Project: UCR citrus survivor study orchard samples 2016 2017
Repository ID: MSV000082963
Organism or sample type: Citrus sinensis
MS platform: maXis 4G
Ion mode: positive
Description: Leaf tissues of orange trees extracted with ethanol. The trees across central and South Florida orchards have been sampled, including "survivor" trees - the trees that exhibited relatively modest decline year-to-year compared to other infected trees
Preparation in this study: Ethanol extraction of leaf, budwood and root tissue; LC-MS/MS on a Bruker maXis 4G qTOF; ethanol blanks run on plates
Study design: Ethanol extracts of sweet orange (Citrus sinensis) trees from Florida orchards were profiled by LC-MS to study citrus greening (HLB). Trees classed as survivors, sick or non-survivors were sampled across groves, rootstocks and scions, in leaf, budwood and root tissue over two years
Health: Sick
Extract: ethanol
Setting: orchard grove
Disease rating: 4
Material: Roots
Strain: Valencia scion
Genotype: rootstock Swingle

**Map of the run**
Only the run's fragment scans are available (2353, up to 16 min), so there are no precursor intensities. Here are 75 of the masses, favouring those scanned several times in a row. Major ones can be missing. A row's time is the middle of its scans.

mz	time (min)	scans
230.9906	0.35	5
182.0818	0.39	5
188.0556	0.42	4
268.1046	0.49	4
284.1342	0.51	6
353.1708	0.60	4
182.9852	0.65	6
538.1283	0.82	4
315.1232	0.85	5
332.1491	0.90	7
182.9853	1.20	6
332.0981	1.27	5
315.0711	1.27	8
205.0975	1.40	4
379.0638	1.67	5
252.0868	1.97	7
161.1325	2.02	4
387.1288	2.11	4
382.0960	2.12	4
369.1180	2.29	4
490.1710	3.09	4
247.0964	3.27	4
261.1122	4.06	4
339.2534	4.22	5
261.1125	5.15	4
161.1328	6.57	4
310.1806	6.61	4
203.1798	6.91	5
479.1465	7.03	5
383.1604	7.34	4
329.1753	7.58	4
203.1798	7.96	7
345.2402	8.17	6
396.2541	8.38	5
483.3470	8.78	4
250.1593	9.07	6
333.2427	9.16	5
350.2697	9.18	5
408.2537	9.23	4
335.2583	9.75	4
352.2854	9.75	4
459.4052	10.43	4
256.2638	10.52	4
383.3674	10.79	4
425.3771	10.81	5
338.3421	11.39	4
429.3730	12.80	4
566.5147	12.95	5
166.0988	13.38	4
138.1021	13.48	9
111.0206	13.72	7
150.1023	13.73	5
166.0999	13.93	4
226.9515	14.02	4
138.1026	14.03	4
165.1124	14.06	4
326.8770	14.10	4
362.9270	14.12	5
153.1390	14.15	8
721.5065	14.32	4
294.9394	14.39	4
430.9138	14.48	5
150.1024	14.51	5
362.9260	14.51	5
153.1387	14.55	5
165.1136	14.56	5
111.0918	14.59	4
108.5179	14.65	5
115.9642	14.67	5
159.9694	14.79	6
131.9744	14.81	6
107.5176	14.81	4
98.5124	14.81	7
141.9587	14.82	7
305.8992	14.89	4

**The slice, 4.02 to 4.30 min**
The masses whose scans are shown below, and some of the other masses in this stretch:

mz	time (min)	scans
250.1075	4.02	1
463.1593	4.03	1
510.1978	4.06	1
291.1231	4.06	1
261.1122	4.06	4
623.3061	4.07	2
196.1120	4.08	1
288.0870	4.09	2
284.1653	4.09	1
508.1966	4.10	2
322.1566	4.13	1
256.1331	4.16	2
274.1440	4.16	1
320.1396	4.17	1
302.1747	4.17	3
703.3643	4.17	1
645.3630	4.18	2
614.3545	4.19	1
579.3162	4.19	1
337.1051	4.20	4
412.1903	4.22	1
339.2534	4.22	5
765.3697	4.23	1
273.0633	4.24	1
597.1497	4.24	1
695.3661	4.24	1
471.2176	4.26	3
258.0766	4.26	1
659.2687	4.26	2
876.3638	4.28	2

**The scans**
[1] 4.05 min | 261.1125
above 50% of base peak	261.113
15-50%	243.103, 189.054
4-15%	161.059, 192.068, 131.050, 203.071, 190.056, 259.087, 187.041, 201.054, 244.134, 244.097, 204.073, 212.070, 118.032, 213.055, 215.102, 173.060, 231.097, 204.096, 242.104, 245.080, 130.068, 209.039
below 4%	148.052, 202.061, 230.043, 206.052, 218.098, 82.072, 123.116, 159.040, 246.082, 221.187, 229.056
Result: C15H17O4+; most likely C15H16O4 as [M+H]+. No structure assigned.

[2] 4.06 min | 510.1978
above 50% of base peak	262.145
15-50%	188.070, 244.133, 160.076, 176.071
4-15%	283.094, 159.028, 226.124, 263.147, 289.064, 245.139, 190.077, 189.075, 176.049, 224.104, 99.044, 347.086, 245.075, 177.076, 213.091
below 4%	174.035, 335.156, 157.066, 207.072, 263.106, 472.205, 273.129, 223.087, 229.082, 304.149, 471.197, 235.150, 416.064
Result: Best ion formula, uncertain: C24H32NO11+. Estimated probability 0.53.
Peak assignments: 99.044 = C5H7O2+; 159.028 = C6H7O5+; 160.076 = C10H10NO+; 176.071 = C10H10NO2+; 188.070 = C11H10NO2+; 213.091 = C14H13O2+; 226.124 = C15H16NO+; 244.133 = C15H18NO2+; 262.145 = C15H20NO3+

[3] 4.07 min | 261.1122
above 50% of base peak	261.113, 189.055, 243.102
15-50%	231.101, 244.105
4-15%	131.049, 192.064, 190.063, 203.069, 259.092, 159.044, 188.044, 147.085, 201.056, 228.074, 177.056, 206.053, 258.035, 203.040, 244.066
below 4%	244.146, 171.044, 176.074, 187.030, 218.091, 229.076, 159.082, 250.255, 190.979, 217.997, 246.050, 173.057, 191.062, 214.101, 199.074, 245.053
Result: C15H17O4+; most likely C15H16O4 as [M+H]+. No structure assigned. Estimated probability 0.84. Likely class: Coumarins and derivatives.
Peak assignments: 131.049 = C9H7O+; 159.044 = C10H7O2+; 171.044 = C11H7O2+ loss of C4H10O2; 189.055 = C11H9O3+ loss of C4H8O; 190.063 = C11H10O3+•; 231.101 = C14H15O3+ loss of CH2O; 243.102 = C15H15O3+ loss of H2O; 261.113 = C15H17O4+ (precursor)

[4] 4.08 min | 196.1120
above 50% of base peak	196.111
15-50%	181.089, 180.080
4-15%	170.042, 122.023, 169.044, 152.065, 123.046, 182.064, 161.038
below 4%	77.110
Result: Composition C14H14N+; not identified further. Possibly formed in the source.

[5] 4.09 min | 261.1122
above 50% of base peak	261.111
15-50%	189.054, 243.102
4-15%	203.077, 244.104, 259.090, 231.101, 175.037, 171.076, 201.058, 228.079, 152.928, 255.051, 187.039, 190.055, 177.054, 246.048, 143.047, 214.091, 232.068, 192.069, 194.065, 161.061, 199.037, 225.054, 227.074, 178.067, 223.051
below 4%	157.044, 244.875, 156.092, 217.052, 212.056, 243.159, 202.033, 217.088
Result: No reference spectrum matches. No formula scored well. Mass differences fit H2O to 243.102, CH2O to 231.101.

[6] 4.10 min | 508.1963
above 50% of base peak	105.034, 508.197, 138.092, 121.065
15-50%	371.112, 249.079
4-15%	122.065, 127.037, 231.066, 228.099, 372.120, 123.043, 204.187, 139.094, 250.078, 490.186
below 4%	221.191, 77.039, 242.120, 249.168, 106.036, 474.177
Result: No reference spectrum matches. No formula scored well. Low-mass fragments fit 138.092 C8H12NO+, 121.065 C8H9O+.

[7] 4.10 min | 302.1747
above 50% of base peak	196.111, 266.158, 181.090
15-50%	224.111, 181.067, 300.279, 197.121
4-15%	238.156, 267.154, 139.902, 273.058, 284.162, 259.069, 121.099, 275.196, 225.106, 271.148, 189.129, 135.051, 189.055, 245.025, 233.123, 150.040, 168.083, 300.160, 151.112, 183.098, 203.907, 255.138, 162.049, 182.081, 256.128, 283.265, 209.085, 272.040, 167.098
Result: Best ion formula, uncertain: C18H24NO3+. This scan alone may not settle the call.

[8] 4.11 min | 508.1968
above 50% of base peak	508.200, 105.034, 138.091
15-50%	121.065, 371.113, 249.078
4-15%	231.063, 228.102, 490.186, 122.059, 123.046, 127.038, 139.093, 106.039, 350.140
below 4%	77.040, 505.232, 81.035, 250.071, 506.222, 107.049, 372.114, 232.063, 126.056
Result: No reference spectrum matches. No formula scored well. Mass differences fit H2O to 490.186. Low-mass fragments fit 121.065 C8H9O+.

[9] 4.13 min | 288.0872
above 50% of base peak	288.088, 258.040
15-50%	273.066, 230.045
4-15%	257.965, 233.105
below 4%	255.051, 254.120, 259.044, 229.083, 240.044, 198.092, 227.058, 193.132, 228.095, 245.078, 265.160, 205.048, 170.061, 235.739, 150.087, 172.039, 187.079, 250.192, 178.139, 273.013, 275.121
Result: C15H14NO5+; most likely C15H13NO5 as [M+H]+. No structure assigned. This scan alone may not settle the call. Estimated probability 0.76.
Peak assignments: 198.092 = C13H12NO+ loss of C2H2O4; 230.045 = C12H8NO4+ loss of C3H6O; 258.040 = C13H8NO5+ loss of C2H6; 288.088 = C15H14NO5+ (precursor)
Structure candidates for C15H13NO5 [M+H]+, most likely first: 11% Citrusinine II, COc1c(O)cc(O)c2c(=O)c3cccc(O)c3n(C)c12; 3% Grandisine III, COc1c(O)ccc2c(=O)c3c(O)cc(O)cc3n(C)c12; 3% methyl 4,9-dimethoxyfuro[3,2-g]quinoline-2-carboxylate, COC(=O)c1cc2c(OC)c3cccnc3c(OC)c2o1; 83% other

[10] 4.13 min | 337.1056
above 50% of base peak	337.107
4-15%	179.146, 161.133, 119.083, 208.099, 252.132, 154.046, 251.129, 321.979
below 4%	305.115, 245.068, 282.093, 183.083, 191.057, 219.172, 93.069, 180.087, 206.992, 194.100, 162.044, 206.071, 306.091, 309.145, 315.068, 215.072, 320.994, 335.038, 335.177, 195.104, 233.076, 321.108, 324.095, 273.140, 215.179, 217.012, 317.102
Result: Best ion formula, uncertain: C18H18NaO5+. Another ion of the same compound would help confirm this.

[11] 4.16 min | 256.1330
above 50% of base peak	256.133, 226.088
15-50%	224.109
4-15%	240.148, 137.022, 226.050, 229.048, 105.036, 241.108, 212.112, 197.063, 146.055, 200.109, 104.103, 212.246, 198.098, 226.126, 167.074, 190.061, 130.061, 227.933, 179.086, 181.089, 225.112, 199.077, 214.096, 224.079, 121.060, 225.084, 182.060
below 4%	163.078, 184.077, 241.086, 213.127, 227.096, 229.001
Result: Best ion formula, uncertain: C16H18NO2+. This scan alone may not settle the call.

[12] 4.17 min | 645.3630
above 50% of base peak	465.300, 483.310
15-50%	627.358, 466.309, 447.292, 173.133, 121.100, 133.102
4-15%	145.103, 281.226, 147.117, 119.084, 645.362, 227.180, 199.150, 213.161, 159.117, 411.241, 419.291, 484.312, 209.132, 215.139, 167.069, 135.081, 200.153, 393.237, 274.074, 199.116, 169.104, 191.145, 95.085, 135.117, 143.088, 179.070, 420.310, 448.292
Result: Best ion formula, uncertain: C36H53O10+. Estimated probability 0.58.
Peak assignments: 95.085 = C7H11+; 135.081 = C9H11O+; 135.117 = C10H15+; 147.117 = C11H15+; 159.117 = C12H15+; 173.133 = C13H17+; 179.070 = C10H11O3+; 209.132 = C16H17+; 227.180 = C17H23+; 281.226 = C21H29+; 465.300 = C30H41O4+; 466.309 = C30H42O4+•; 483.310 = C30H43O5+; 645.362 = C36H53O10+ (precursor)

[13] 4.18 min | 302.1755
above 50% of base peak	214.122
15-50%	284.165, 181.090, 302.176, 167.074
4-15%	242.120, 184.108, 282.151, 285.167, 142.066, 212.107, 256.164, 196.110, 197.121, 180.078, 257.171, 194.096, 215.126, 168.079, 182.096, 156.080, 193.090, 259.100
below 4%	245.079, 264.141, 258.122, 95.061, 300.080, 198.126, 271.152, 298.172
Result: Best ion formula, uncertain: C18H24NO3+. This scan alone may not settle the call. Estimated probability 0.81.
Peak assignments: 142.066 = C10H8N+; 181.090 = C13H11N+•; 212.107 = C14H14NO+ loss of C4H10O2; 214.122 = C14H16NO+ loss of C4H8O2; 284.165 = C18H22NO2+ loss of H2O; 302.176 = C18H24NO3+ (precursor)

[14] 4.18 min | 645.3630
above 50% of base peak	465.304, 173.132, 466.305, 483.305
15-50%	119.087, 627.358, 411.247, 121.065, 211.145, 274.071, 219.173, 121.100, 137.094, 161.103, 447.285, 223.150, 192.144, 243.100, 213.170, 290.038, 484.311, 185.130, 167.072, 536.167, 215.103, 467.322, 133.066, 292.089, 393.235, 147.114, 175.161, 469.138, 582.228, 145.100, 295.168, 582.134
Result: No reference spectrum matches. No formula scored well. Low-mass fragments fit 173.132 C13H17+, 121.065 C8H9O+.

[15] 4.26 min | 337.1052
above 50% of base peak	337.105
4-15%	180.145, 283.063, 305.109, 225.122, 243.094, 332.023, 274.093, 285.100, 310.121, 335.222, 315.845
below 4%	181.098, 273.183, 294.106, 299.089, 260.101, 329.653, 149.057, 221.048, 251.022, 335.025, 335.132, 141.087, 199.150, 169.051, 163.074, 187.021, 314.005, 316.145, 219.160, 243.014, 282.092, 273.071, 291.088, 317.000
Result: Best ion formula, uncertain: C18H18NaO5+. Another ion of the same compound would help confirm this.

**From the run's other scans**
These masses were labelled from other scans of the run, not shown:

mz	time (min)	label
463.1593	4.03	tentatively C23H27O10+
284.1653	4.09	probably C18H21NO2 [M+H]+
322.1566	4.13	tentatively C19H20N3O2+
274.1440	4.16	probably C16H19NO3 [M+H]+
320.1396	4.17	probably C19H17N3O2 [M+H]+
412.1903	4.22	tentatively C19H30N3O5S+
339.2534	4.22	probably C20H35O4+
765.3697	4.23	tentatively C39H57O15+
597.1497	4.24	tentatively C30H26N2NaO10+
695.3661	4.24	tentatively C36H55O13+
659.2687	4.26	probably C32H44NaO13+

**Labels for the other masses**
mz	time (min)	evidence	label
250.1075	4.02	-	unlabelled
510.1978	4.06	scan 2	tentatively C24H32NO11+
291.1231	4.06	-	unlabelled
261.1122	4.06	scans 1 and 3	probably C15H16O4 [M+H]+
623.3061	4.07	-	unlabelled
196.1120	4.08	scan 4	probably C14H14N+
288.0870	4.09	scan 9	probably C15H13NO5 [M+H]+
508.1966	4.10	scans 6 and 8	unlabelled
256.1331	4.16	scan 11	tentatively C16H18NO2+
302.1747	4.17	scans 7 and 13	tentatively C18H24NO3+
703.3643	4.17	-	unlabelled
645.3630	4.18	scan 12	tentatively C36H53O10+
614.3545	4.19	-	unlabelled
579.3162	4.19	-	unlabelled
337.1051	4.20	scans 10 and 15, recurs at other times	tentatively C18H18NaO5+ (perhaps background, or a peak's tail)
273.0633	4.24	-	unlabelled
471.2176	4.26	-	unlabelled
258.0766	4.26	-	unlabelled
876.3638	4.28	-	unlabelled